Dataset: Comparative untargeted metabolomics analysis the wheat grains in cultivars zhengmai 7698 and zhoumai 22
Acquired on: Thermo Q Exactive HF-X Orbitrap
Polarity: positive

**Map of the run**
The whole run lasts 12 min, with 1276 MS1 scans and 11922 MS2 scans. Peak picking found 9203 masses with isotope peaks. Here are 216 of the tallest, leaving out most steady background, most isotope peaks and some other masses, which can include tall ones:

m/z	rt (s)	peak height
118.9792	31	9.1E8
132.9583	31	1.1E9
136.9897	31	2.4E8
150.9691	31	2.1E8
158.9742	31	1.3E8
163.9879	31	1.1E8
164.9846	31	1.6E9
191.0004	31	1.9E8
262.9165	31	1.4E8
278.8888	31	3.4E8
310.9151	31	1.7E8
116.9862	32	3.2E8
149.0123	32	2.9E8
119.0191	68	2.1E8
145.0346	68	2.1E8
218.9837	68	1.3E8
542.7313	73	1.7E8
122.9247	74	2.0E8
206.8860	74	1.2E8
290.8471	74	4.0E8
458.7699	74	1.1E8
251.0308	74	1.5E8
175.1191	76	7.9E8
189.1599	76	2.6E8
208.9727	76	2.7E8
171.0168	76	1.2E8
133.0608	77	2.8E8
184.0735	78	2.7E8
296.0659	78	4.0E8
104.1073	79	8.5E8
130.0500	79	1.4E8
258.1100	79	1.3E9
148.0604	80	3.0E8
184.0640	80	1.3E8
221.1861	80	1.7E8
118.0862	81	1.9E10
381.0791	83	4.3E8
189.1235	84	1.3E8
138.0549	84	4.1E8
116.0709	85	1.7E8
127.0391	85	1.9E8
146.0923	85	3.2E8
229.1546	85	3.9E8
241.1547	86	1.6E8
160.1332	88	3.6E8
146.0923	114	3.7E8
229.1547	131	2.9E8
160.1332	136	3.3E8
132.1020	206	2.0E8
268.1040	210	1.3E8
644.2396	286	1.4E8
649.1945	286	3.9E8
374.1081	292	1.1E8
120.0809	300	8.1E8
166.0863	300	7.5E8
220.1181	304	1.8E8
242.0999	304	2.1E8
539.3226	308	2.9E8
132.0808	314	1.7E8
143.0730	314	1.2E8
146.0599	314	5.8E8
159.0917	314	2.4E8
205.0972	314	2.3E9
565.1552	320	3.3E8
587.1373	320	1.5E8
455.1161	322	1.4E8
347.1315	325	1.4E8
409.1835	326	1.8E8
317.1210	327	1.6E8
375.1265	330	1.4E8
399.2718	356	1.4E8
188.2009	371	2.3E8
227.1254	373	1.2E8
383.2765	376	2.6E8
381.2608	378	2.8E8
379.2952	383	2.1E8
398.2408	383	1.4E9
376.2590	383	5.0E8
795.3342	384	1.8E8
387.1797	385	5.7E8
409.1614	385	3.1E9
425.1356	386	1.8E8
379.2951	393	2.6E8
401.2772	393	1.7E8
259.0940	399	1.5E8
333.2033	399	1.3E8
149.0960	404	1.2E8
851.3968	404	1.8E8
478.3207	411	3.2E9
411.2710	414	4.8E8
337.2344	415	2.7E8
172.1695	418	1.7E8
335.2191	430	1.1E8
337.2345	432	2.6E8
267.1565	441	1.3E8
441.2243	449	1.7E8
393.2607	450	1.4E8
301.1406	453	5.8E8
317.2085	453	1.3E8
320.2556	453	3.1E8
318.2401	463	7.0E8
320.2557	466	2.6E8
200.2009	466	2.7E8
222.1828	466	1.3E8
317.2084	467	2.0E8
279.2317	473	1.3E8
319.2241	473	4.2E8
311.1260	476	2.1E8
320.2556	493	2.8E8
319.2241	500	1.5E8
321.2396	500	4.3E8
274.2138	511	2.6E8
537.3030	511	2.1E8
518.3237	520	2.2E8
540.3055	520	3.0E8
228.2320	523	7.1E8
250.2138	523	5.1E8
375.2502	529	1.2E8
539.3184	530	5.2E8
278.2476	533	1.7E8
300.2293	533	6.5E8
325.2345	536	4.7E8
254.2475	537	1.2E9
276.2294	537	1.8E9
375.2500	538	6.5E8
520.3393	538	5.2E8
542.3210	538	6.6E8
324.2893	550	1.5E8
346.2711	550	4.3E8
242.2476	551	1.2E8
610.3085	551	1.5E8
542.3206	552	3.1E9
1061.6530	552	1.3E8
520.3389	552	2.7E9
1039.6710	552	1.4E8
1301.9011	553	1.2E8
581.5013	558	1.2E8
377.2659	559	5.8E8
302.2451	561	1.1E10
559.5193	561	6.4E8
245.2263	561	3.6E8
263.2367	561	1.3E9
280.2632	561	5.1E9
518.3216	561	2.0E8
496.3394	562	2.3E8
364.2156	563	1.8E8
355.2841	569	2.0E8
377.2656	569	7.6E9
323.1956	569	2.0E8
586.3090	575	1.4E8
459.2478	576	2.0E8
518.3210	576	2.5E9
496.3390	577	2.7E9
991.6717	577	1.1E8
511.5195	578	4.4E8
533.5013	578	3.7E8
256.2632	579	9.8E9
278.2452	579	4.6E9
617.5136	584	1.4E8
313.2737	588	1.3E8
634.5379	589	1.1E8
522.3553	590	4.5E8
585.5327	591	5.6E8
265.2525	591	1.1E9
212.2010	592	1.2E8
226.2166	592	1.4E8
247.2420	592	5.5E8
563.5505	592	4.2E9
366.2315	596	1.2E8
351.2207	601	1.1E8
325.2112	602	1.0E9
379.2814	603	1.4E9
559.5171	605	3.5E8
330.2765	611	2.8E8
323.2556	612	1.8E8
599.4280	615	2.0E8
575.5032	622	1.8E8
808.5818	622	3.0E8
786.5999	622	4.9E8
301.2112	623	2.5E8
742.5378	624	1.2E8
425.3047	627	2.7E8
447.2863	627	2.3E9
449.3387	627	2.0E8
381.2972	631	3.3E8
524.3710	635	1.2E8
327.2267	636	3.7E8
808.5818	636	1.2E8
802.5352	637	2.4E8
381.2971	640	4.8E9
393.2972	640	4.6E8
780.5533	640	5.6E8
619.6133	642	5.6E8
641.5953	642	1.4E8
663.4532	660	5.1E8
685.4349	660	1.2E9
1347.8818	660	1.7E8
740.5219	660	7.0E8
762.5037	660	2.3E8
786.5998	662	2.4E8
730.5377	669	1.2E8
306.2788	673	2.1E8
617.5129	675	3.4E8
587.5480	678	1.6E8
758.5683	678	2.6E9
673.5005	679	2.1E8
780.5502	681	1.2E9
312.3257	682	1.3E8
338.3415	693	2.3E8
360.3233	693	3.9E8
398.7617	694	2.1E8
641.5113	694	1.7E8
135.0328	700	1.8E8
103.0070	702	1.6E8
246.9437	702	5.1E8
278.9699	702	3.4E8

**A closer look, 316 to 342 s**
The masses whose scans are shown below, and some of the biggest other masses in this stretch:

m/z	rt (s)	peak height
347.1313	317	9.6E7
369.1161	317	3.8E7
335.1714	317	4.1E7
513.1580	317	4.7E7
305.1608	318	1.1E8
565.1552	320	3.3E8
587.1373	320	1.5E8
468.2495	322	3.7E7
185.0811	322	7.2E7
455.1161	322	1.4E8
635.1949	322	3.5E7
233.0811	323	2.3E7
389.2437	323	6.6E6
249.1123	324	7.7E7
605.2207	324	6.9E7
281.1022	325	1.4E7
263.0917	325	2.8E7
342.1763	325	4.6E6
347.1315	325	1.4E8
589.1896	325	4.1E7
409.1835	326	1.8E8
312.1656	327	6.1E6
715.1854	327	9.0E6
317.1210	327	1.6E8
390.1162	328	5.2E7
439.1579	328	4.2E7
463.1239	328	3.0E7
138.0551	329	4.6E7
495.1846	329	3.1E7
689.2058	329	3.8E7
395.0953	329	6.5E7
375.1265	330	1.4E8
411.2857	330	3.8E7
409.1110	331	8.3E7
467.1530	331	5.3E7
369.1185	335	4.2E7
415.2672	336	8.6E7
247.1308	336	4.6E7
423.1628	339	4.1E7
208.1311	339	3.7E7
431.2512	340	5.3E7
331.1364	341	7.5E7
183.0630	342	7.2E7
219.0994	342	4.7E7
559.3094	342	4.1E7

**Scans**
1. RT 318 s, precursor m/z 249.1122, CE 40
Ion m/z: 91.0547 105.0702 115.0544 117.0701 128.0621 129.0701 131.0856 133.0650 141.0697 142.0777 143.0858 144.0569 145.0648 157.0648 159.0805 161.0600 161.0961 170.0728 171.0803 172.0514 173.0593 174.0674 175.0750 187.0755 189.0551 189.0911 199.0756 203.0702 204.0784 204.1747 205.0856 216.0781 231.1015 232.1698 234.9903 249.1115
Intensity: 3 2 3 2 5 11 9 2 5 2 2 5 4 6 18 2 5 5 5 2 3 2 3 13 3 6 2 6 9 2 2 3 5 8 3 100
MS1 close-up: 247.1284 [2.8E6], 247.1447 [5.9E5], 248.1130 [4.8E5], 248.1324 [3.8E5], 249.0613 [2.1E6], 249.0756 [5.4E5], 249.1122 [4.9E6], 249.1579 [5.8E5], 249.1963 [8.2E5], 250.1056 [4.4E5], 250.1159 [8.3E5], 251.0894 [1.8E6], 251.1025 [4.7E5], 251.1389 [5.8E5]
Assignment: The ion is C14H17O4+.
Assigned peaks: 91.0547 C7H7+; 105.0702 C8H9+; 115.0544 C9H7+; 117.0701 C9H9+; 128.0621 C10H8+•; 129.0701 C10H9+; 131.0856 C10H11+; 133.0650 C9H9O+; 141.0697 C11H9+; 142.0777 C11H10+•; 143.0858 C11H11+; 144.0569 C10H8O+•; 145.0648 C10H9O+; 157.0648 C11H9O+ (C3H8O3 lost); 159.0805 C11H11O+ (C3H6O3 lost); 161.0600 C10H9O2+ (C4H8O2 lost); 161.0961 C11H13O+ (C3H4O3 lost); 170.0728 C12H10O+•; 171.0803 C12H11O+ (C2H6O3 lost); 172.0514 C11H8O2+•; 173.0593 C11H9O2+ (C3H8O2 lost); 174.0674 C11H10O2+•; 175.0750 C11H11O2+ (C3H6O2 lost); 187.0755 C12H11O2+ (C2H6O2 lost); 189.0551 C11H9O3+ (C3H8O lost); 189.0911 C12H13O2+ (C2H4O2 lost); 199.0756 C13H11O2+; 203.0702 C12H11O3+ (C2H6O lost); 204.0784 C12H12O3+•; 205.0856 C12H13O3+ (C2H4O lost); 216.0781 C13H12O3+•; 231.1015 C14H15O3+ (H2O lost); 249.1115 C14H17O4+ (precursor)

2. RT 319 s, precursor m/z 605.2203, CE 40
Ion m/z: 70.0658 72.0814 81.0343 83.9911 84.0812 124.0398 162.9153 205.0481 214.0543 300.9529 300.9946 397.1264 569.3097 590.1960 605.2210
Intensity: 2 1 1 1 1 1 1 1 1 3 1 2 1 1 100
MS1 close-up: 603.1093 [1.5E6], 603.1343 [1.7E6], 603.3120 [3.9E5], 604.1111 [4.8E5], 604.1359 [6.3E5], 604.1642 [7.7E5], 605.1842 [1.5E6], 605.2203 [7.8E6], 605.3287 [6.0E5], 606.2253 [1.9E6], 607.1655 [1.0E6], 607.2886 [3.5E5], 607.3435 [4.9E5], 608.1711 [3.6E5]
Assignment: By mass alone: 124.0398 C6H6NO2+, 84.0812 C5H10N+, 81.0343 C5H5O+, 72.0814 C4H10N+, 70.0658 C4H8N+. Formula: undetermined. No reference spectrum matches.

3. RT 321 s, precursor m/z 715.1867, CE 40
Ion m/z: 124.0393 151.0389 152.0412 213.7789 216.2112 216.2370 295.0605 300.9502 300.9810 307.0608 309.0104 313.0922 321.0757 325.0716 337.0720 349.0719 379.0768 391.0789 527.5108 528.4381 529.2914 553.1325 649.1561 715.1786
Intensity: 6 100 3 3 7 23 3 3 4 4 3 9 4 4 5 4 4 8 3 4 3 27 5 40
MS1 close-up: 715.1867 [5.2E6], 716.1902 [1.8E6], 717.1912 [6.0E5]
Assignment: Ion C34H35O17+, likely [M+H]+ of C34H34O17; structure open. Class: Flavonoids.
Candidates for C34H34O17 [M+H]+, with the chance of each: COc1cc(C(=O)OC2C(c3c(O)c(C4OCC(O)C(O)C4O)c(O)c4c(=O)cc(-c5ccc(O)cc5)oc34)OC(CO)C(O)C2O)ccc1O (in silico) 7%; COc1cc(C(=O)OC2C(c3c(O)c(C4OC(CO)C(O)C(O)C4O)c(O)c4c(=O)cc(-c5ccc(O)cc5)oc34)OCC(O)C2O)ccc1O (in silico) 3%; something else 90%
Assigned peaks: 151.0389 C8H7O3+; 313.0922 C14H17O8+; 337.0720 C19H13O6+; 349.0719 C20H13O6+; 649.1561 C33H29O14+

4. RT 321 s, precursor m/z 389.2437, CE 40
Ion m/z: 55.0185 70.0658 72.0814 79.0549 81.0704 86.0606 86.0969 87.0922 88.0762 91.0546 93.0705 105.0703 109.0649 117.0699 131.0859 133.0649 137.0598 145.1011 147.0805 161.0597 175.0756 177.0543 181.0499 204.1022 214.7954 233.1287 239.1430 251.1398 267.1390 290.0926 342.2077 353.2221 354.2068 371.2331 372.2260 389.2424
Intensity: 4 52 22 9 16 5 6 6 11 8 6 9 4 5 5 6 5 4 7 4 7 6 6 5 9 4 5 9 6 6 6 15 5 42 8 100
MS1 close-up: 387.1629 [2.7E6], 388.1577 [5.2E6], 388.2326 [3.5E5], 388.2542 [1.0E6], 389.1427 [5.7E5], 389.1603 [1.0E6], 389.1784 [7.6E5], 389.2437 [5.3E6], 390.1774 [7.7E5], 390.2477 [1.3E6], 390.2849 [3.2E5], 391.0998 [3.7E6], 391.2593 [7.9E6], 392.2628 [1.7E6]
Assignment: Tentative composition C22H33N2O4+.
Assigned peaks: 55.0185 C3H3O+; 70.0658 C4H8N+; 72.0814 C4H10N+; 79.0549 C6H7+; 81.0704 C6H9+; 86.0606 C4H8NO+; 86.0969 C5H12N+; 87.0922 C4H11N2+; 88.0762 C4H10NO+; 91.0546 C7H7+; 93.0705 C7H9+; 105.0703 C8H9+; 109.0649 C7H9O+; 117.0699 C9H9+; 131.0859 C10H11+; 133.0649 C9H9O+; 137.0598 C8H9O2+; 145.1011 C11H13+; 147.0805 C10H11O+; 161.0597 C10H9O2+; 175.0756 C11H11O2+; 177.0543 C10H9O3+; 181.0499 C9H9O4+; 204.1022 C12H14NO2+; 233.1287 C13H17N2O2+; 239.1430 C17H19O+; 251.1398 C13H19N2O3+; 342.2077 C21H28NO3+ (CH5NO lost); 353.2221 C22H29N2O2+ (2 H2O lost); 354.2068 C22H28NO3+ (H2O + NH3 lost); 371.2331 C22H31N2O3+ (H2O lost); 389.2424 C22H33N2O4+ (precursor)

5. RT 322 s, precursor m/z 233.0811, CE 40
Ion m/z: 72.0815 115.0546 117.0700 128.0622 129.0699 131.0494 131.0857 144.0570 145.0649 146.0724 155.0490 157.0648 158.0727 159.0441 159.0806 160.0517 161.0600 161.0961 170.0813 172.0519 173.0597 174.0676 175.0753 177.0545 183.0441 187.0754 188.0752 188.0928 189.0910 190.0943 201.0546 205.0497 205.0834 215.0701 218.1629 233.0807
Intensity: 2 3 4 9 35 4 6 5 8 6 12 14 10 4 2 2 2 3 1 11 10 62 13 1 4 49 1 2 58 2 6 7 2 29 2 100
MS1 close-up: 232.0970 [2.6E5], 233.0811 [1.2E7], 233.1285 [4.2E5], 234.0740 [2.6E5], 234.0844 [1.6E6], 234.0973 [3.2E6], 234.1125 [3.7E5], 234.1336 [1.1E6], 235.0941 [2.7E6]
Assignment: The ion is C13H13O4+.
Assigned peaks: 115.0546 C9H7+; 117.0700 C9H9+; 128.0622 C10H8+•; 129.0699 C10H9+; 131.0494 C9H7O+; 131.0857 C10H11+; 145.0649 C10H9O+ (C3H4O3 lost); 155.0490 C11H7O+ (C2H6O3 lost); 157.0648 C11H9O+ (C2H4O3 lost); 158.0727 C11H10O+•; 159.0441 C10H7O2+ (C3H6O2 lost); 161.0961 C11H13O+ (C2O3 lost); 172.0519 C11H8O2+•; 173.0597 C11H9O2+ (C2H4O2 lost); 174.0676 C11H10O2+•; 175.0753 C11H11O2+ (C2H2O2 lost); 183.0441 C12H7O2+; 187.0754 C12H11O2+ (CH2O2 lost); 189.0910 C12H13O2+ (CO2 lost); 201.0546 C12H9O3+ (CH4O lost); 205.0497 C11H9O4+ (C2H4 lost); 215.0701 C13H11O3+ (H2O lost); 233.0807 C13H13O4+ (precursor)

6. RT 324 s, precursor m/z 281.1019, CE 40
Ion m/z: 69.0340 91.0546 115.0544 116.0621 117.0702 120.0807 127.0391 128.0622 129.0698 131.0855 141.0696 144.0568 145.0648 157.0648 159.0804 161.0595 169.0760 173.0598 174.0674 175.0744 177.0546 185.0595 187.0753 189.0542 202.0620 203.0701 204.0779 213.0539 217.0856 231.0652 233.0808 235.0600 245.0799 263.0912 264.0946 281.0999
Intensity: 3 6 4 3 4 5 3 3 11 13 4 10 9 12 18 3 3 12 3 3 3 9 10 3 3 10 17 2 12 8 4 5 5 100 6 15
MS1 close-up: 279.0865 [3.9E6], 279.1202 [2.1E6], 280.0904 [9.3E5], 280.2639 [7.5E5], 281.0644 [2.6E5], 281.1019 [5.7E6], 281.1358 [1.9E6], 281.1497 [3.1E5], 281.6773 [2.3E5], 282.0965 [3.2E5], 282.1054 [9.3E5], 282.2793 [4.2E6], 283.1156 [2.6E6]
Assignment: Ion C14H17O6+, likely [M+H]+ of C14H16O6; structure open.
Assigned peaks: 91.0546 C7H7+; 129.0698 C10H9+; 131.0855 C10H11+; 141.0696 C11H9+; 144.0568 C10H8O+•; 145.0648 C10H9O+; 157.0648 C11H9O+; 159.0804 C11H11O+; 173.0598 C11H9O2+; 185.0595 C12H9O2+; 187.0753 C12H11O2+ (C2H6O4 lost); 203.0701 C12H11O3+ (C2H6O3 lost); 204.0779 C12H12O3+•; 217.0856 C13H13O3+ (CH2O2 + H2O lost); 231.0652 C13H11O4+; 235.0600 C12H11O5+ (C2H6O lost); 263.0912 C14H15O5+ (H2O lost); 281.0999 C14H17O6+ (precursor)

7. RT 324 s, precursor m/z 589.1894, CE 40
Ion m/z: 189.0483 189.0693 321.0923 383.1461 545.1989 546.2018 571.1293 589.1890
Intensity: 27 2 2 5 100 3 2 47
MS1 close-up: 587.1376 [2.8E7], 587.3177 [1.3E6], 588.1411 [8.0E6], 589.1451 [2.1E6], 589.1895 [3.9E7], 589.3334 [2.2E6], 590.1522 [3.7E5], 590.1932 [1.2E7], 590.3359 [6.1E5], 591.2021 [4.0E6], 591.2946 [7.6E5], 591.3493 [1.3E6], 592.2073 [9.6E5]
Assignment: Ion C27H34NaO13+, likely [M+Na]+ of C27H34O13; structure open.
Assigned peaks: 383.1461 C20H24NaO6+; 545.1989 C26H34NaO11+ (CO2 lost); 589.1890 C27H34NaO13+ (precursor)

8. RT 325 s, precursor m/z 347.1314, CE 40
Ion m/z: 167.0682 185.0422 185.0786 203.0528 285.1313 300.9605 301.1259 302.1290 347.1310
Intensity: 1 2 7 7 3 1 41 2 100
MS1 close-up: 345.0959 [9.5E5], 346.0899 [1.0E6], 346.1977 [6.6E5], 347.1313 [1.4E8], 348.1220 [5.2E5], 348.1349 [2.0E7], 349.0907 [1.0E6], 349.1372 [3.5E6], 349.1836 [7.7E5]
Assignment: Ion C13H24NaO9+, likely [M+Na]+ of C13H24O9; structure open.
Candidates for C13H24O9 [M+Na]+, with the chance of each: O=C(O)C(O)CCCCCOC1OC(CO)C(O)C(O)C1O (in silico) 11%; something else 89%
Assigned peaks: 185.0422 C6H10NaO5+; 185.0786 C7H14NaO4+; 203.0528 C6H12NaO6+; 285.1313 C12H22NaO6+ (CH2O3 lost); 301.1259 C12H22NaO7+ (CH2O2 lost); 347.1310 C13H24NaO9+ (precursor)

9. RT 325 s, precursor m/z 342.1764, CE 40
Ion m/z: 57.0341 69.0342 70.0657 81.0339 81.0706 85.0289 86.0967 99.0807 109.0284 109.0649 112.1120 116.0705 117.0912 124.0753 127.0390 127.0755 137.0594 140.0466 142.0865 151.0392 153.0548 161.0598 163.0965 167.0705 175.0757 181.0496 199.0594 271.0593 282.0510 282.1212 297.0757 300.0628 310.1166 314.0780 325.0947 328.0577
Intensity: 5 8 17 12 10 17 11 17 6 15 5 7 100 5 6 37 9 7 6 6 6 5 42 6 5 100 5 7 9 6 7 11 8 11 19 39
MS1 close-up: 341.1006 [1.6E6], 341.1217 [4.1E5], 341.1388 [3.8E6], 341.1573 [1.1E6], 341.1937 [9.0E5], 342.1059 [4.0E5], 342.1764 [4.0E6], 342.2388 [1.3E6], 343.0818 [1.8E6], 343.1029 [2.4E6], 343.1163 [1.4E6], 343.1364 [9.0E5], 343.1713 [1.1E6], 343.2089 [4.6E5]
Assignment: Elutes with scan 8, and together they fit one molecule, C13H24O9, as [M+Na]+ there and [M+NH4]+ here. So this ion is probably C13H28NO9+.
Assigned peaks: 57.0341 C3H5O+; 69.0342 C4H5O+; 81.0339 C5H5O+; 81.0706 C6H9+; 85.0289 C4H5O2+; 99.0807 C6H11O+; 109.0284 C6H5O2+; 109.0649 C7H9O+; 117.0912 C6H13O2+; 127.0390 C6H7O3+; 127.0755 C7H11O2+; 137.0594 C8H9O2+; 151.0392 C8H7O3+; 153.0548 C8H9O3+; 161.0598 C10H9O2+; 163.0965 C7H15O4+; 167.0705 C9H11O3+; 175.0757 C11H11O2+; 181.0496 C9H9O4+

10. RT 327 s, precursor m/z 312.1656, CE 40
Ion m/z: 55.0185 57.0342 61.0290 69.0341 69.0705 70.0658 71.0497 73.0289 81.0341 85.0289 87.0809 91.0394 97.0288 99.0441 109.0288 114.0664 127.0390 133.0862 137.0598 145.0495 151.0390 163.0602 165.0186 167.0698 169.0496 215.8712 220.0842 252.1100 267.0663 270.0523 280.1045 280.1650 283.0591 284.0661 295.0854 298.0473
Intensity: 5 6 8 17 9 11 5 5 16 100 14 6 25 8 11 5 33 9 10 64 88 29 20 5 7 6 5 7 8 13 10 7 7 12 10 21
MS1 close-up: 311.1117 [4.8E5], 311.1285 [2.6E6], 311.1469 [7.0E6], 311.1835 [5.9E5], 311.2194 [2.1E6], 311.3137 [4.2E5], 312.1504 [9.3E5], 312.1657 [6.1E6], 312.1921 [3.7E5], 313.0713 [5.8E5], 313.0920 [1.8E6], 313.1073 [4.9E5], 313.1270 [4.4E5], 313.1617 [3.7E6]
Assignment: Ion C12H26NO8+, likely [M+NH4]+ of C12H22O8; structure open.
Assigned peaks: 55.0185 C3H3O+; 57.0342 C3H5O+; 61.0290 C2H5O2+; 69.0341 C4H5O+; 69.0705 C5H9+; 71.0497 C4H7O+; 73.0289 C3H5O2+; 81.0341 C5H5O+; 85.0289 C4H5O2+; 87.0809 C5H11O+; 91.0394 C3H7O3+; 97.0288 C5H5O2+; 99.0441 C5H7O2+; 109.0288 C6H5O2+; 127.0390 C6H7O3+; 133.0862 C6H13O3+; 137.0598 C8H9O2+; 145.0495 C6H9O4+; 151.0390 C8H7O3+; 163.0602 C6H11O5+; 165.0186 C8H5O4+; 167.0698 C9H11O3+; 169.0496 C8H9O4+

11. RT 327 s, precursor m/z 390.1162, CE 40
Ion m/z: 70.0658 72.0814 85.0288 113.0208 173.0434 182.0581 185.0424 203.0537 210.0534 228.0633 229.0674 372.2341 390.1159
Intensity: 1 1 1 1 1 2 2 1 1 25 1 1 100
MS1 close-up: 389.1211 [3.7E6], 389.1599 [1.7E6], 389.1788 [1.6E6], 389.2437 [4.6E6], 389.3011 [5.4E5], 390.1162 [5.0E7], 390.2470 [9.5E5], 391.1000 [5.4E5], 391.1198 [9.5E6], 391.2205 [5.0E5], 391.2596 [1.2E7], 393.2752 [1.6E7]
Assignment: Ion C17H21NNaO8+, likely [M+Na]+ of C17H21NO8; structure open.
Candidates for C17H21NO8 [M+Na]+, with the chance of each: O=C(O)C(Cc1c[nH]c2ccccc12)OC1OC(CO)C(O)C(O)C1O (in silico) 17%; something else 83%
Assigned peaks: 182.0581 C10H9NNaO+; 185.0424 C6H10NaO5+; 210.0534 C11H9NNaO2+; 228.0633 C11H11NNaO3+; 390.1159 C17H21NNaO8+ (precursor)

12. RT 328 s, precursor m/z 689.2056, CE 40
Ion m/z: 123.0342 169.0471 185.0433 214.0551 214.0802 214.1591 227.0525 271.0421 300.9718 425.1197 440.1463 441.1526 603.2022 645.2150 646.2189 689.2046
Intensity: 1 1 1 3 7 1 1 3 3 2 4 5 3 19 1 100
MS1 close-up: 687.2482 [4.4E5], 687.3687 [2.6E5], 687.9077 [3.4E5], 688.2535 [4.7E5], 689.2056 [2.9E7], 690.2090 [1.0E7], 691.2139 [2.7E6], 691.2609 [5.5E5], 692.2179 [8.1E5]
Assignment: Ion C31H38NaO16+, likely [M+Na]+ of C31H38O16; structure open.
Assigned peaks: 185.0433 C6H10NaO5+; 227.0525 C8H12NaO6+; 441.1526 C22H26NaO8+; 645.2150 C30H38NaO14+ (CO2 lost); 689.2046 C31H38NaO16+ (precursor)

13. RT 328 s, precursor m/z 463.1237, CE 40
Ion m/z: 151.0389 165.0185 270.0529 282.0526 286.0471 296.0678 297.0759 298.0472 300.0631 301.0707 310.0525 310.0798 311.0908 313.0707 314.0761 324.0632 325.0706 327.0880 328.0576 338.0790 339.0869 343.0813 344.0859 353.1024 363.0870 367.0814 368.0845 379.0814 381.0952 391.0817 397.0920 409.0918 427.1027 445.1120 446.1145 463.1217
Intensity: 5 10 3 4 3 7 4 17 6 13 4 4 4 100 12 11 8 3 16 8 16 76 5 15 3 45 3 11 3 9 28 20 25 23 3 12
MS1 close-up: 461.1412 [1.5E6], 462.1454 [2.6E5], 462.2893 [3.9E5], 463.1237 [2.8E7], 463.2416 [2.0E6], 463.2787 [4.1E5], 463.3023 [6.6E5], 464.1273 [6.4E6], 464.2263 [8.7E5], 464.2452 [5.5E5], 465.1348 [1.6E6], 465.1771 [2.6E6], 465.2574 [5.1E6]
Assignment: Putatively Isoscoparin (C22H22O11, [M+H]+): o1c(-c2ccc(O)c(OC)c2)cc(=O)c2c(O)c(C3OC(CO)C(O)C(O)C3O)c(O)cc12. Belongs to Phenylpropanoids and polyketides / Flavonoids.
Assigned peaks: 151.0389 C8H7O3+; 165.0185 C8H5O4+; 297.0759 C17H13O5+; 298.0472 C16H10O6+•; 301.0707 C16H13O6+ (*c1c(O)cc2oc(-c3ccc(O)c(OC)c3)cc(=O)c2c1O); 313.0707 C17H13O6+; 324.0632 C18H12O6+•; 325.0706 C18H13O6+; 327.0880 C18H15O6+; 328.0576 C17H12O7+•; 339.0869 C19H15O6+; 343.0813 C18H15O7+; 353.1024 C20H17O6+; 363.0870 C21H15O6+; 367.0814 C20H15O7+; 379.0814 C21H15O7+; 391.0817 C22H15O7+; 397.0920 C21H17O8+; 409.0918 C22H17O8+ (3 H2O lost); 427.1027 C22H19O9+ (2 H2O lost); 463.1217 C22H23O11+ (precursor)

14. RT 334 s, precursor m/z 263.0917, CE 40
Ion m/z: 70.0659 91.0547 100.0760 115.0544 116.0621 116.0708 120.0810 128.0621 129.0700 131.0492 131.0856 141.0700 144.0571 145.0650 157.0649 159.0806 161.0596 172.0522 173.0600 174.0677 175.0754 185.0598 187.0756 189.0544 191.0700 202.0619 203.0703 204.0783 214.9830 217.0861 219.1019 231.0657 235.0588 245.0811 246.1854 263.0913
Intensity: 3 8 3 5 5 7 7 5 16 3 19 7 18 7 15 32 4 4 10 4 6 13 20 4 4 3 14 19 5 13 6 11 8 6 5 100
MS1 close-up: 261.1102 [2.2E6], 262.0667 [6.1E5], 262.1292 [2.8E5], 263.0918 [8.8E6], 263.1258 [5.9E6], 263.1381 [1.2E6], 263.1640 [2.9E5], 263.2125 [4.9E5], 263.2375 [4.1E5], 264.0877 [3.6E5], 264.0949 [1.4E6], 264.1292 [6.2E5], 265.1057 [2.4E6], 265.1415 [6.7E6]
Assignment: Comes out with scan 6, and the two masses fit one molecule, C14H16O6, as [M+H]+ there and [M+H-H2O]+ here. That would make the ion C14H15O5+.
Assigned peaks: 91.0547 C7H7+; 115.0544 C9H7+; 116.0621 C9H8+•; 128.0621 C10H8+•; 129.0700 C10H9+; 131.0492 C9H7O+; 131.0856 C10H11+; 141.0700 C11H9+; 144.0571 C10H8O+•; 145.0650 C10H9O+; 157.0649 C11H9O+; 159.0806 C11H11O+; 161.0596 C10H9O2+; 172.0522 C11H8O2+•; 173.0600 C11H9O2+ (C3H6O3 lost); 174.0677 C11H10O2+•; 175.0754 C11H11O2+ (C3H4O3 lost); 185.0598 C12H9O2+ (C2H6O3 lost); 187.0756 C12H11O2+ (C2H4O3 lost); 189.0544 C11H9O3+ (C3H6O2 lost); 191.0700 C11H11O3+ (C3H4O2 lost); 203.0703 C12H11O3+ (C2H4O2 lost); 204.0783 C12H12O3+•; 217.0861 C13H13O3+ (CH2O2 lost); 219.1019 C13H15O3+ (CO2 lost); 231.0657 C13H11O4+ (CH4O lost); 245.0811 C14H13O4+ (H2O lost); 263.0913 C14H15O5+ (precursor)

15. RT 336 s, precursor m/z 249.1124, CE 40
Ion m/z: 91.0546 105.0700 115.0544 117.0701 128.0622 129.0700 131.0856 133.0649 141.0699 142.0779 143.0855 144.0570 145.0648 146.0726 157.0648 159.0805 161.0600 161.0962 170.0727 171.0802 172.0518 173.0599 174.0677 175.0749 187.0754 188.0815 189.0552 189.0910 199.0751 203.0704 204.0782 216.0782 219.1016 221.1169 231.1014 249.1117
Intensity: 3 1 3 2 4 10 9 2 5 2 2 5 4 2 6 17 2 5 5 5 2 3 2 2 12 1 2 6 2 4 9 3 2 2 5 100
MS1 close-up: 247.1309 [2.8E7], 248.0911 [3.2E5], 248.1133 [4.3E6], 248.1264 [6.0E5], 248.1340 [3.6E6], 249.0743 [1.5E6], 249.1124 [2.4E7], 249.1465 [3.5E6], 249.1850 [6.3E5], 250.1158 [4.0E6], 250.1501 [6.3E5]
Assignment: The ion is C14H17O4+.
Assigned peaks: 91.0546 C7H7+; 105.0700 C8H9+; 115.0544 C9H7+; 117.0701 C9H9+; 128.0622 C10H8+•; 129.0700 C10H9+; 131.0856 C10H11+; 133.0649 C9H9O+; 141.0699 C11H9+; 142.0779 C11H10+•; 143.0855 C11H11+; 144.0570 C10H8O+•; 145.0648 C10H9O+; 146.0726 C10H10O+•; 157.0648 C11H9O+ (C3H8O3 lost); 159.0805 C11H11O+ (C3H6O3 lost); 161.0600 C10H9O2+ (C4H8O2 lost); 161.0962 C11H13O+ (C3H4O3 lost); 170.0727 C12H10O+•; 171.0802 C12H11O+ (C2H6O3 lost); 172.0518 C11H8O2+•; 173.0599 C11H9O2+ (C3H8O2 lost); 174.0677 C11H10O2+•; 175.0749 C11H11O2+ (C3H6O2 lost); 187.0754 C12H11O2+ (C2H6O2 lost); 189.0552 C11H9O3+ (C3H8O lost); 189.0910 C12H13O2+ (C2H4O2 lost); 199.0751 C13H11O2+; 203.0704 C12H11O3+ (C2H6O lost); 204.0782 C12H12O3+•; 216.0782 C13H12O3+•; 219.1016 C13H15O3+ (CH2O lost); 221.1169 C13H17O3+ (CO lost); 231.1014 C14H15O3+ (H2O lost); 249.1117 C14H17O4+ (precursor)

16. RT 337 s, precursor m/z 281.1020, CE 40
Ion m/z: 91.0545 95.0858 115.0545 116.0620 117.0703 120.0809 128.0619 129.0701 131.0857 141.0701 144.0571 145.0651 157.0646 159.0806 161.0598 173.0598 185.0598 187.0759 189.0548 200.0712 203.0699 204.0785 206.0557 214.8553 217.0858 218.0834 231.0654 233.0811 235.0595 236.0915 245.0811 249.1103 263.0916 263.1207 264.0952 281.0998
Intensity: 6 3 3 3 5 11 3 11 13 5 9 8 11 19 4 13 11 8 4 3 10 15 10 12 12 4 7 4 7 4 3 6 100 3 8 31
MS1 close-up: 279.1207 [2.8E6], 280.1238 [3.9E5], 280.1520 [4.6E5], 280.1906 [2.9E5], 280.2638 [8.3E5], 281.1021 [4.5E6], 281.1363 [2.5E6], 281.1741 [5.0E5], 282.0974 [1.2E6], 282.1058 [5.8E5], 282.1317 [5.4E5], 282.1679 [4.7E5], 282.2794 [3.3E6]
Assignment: Level 4: C14H16O6 | [M+H]+.
Assigned peaks: 91.0545 C7H7+; 117.0703 C9H9+; 129.0701 C10H9+; 131.0857 C10H11+; 141.0701 C11H9+; 145.0651 C10H9O+; 157.0646 C11H9O+; 159.0806 C11H11O+; 173.0598 C11H9O2+; 185.0598 C12H9O2+; 187.0759 C12H11O2+ (C2H6O4 lost); 189.0548 C11H9O3+ (C3H8O3 lost); 203.0699 C12H11O3+ (C2H6O3 lost); 204.0785 C12H12O3+•; 217.0858 C13H13O3+ (CH2O2 + H2O lost); 231.0654 C13H11O4+; 263.0916 C14H15O5+ (H2O lost); 281.0998 C14H17O6+ (precursor)

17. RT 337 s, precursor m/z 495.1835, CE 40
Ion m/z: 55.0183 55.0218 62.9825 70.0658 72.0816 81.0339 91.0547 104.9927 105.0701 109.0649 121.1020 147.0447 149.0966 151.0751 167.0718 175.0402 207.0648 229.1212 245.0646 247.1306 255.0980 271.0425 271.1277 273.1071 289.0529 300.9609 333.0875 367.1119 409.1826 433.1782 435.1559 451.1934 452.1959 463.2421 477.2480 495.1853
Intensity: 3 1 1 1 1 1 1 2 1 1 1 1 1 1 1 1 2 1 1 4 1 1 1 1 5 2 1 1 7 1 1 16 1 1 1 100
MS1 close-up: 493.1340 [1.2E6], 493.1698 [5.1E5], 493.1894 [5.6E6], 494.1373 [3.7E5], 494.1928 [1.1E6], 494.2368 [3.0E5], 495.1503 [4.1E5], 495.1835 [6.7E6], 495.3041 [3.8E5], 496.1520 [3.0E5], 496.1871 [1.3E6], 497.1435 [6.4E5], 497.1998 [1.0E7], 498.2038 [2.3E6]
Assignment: Ion C22H32NaO11+, likely [M+Na]+ of C22H32O11; structure open.
Assigned peaks: 55.0183 C3H3O+; 91.0547 C7H7+; 105.0701 C8H9+; 109.0649 C7H9O+; 149.0966 C10H13O+; 175.0402 C10H7O3+; 207.0648 C11H11O4+; 229.1212 C13H18NaO2+; 245.0646 C8H14NaO7+; 247.1306 C13H20NaO3+; 271.0425 C9H12NaO8+; 289.0529 C9H14NaO9+; 451.1934 C21H32NaO9+ (CO2 lost); 495.1853 C22H32NaO11+ (precursor)

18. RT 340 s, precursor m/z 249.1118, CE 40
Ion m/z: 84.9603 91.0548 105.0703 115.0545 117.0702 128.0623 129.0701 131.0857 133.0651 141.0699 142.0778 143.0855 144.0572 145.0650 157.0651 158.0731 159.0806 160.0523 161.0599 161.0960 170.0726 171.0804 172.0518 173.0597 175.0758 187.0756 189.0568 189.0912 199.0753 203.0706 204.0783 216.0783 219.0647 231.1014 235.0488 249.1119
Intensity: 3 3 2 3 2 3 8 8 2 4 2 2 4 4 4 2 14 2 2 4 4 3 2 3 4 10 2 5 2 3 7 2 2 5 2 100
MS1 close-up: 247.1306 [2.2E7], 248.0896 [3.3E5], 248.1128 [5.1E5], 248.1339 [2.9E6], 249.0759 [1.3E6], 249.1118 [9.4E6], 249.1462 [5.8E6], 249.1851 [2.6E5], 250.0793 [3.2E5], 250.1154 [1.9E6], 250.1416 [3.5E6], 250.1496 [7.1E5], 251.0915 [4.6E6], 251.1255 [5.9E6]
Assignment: The ion is C14H17O4+.
Assigned peaks: 91.0548 C7H7+; 105.0703 C8H9+; 115.0545 C9H7+; 117.0702 C9H9+; 128.0623 C10H8+•; 129.0701 C10H9+; 131.0857 C10H11+; 133.0651 C9H9O+; 141.0699 C11H9+; 142.0778 C11H10+•; 143.0855 C11H11+; 144.0572 C10H8O+•; 145.0650 C10H9O+; 157.0651 C11H9O+ (C3H8O3 lost); 158.0731 C11H10O+•; 159.0806 C11H11O+ (C3H6O3 lost); 160.0523 C10H8O2+•; 161.0599 C10H9O2+ (C4H8O2 lost); 161.0960 C11H13O+ (C3H4O3 lost); 170.0726 C12H10O+•; 171.0804 C12H11O+ (C2H6O3 lost); 172.0518 C11H8O2+•; 173.0597 C11H9O2+ (C3H8O2 lost); 175.0758 C11H11O2+ (C3H6O2 lost); 187.0756 C12H11O2+ (C2H6O2 lost); 189.0912 C12H13O2+ (C2H4O2 lost); 199.0753 C13H11O2+; 203.0706 C12H11O3+ (C2H6O lost); 204.0783 C12H12O3+•; 216.0783 C13H12O3+•; 231.1014 C14H15O3+ (H2O lost); 249.1119 C14H17O4+ (precursor)

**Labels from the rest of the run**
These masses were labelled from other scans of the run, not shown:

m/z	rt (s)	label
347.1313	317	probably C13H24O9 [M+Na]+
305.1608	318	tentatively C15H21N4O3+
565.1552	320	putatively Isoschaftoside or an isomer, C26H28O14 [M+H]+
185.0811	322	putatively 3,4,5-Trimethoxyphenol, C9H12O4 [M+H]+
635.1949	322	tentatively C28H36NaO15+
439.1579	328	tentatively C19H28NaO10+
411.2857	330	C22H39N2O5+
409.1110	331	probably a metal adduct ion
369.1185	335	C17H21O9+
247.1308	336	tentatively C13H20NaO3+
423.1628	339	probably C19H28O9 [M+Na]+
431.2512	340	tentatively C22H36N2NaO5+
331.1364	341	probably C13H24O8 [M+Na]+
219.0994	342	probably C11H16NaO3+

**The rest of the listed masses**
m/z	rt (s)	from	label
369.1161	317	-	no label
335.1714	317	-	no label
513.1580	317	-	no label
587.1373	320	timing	probably [M+Na]+ of the molecule that gives 565.1552 (putatively Isoschaftoside or an isomer)
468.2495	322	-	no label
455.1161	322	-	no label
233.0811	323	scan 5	C13H13O4+
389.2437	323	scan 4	tentatively C22H33N2O4+
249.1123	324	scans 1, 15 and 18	C14H17O4+
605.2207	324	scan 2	no label
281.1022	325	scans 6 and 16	probably C14H16O6 [M+H]+
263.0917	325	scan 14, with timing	probably [M+H-H2O]+ of the molecule that gives 281.1022 (C14H16O6)
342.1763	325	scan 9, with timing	probably [M+NH4]+ of the molecule that gives 347.1315 (C13H24O9)
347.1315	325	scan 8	probably C13H24O9 [M+Na]+
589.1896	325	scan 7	probably C27H34O13 [M+Na]+
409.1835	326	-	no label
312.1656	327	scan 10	probably C12H22O8 [M+NH4]+
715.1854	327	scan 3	probably C34H34O17 [M+H]+
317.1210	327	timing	probably [M+Na]+ of the molecule that gives 312.1656 (C12H22O8)
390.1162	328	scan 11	probably C17H21NO8 [M+Na]+
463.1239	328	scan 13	putatively Isoscoparin, C22H22O11 [M+H]+
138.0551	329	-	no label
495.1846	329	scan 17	probably C22H32O11 [M+Na]+
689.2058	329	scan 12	probably C31H38O16 [M+Na]+
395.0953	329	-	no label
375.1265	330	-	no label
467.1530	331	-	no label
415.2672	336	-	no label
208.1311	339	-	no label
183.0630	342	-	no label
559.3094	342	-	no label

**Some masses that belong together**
- At 320 s, 2 masses probably come from one molecule, putatively Isoschaftoside or an isomer (C26H28O14): 565.1552 [M+H]+ and 587.1373 [M+Na]+.
- At 325 s, 2 masses probably come from one molecule, C14H16O6: 281.1022 [M+H]+ and 263.0917 [M+H-H2O]+.
- At 325 s, 2 masses probably come from one molecule, C13H24O9: 347.1315 [M+Na]+ and 342.1763 [M+NH4]+.
- At 327 s, 2 masses probably come from one molecule, C12H22O8: 312.1656 [M+NH4]+ and 317.1210 [M+Na]+.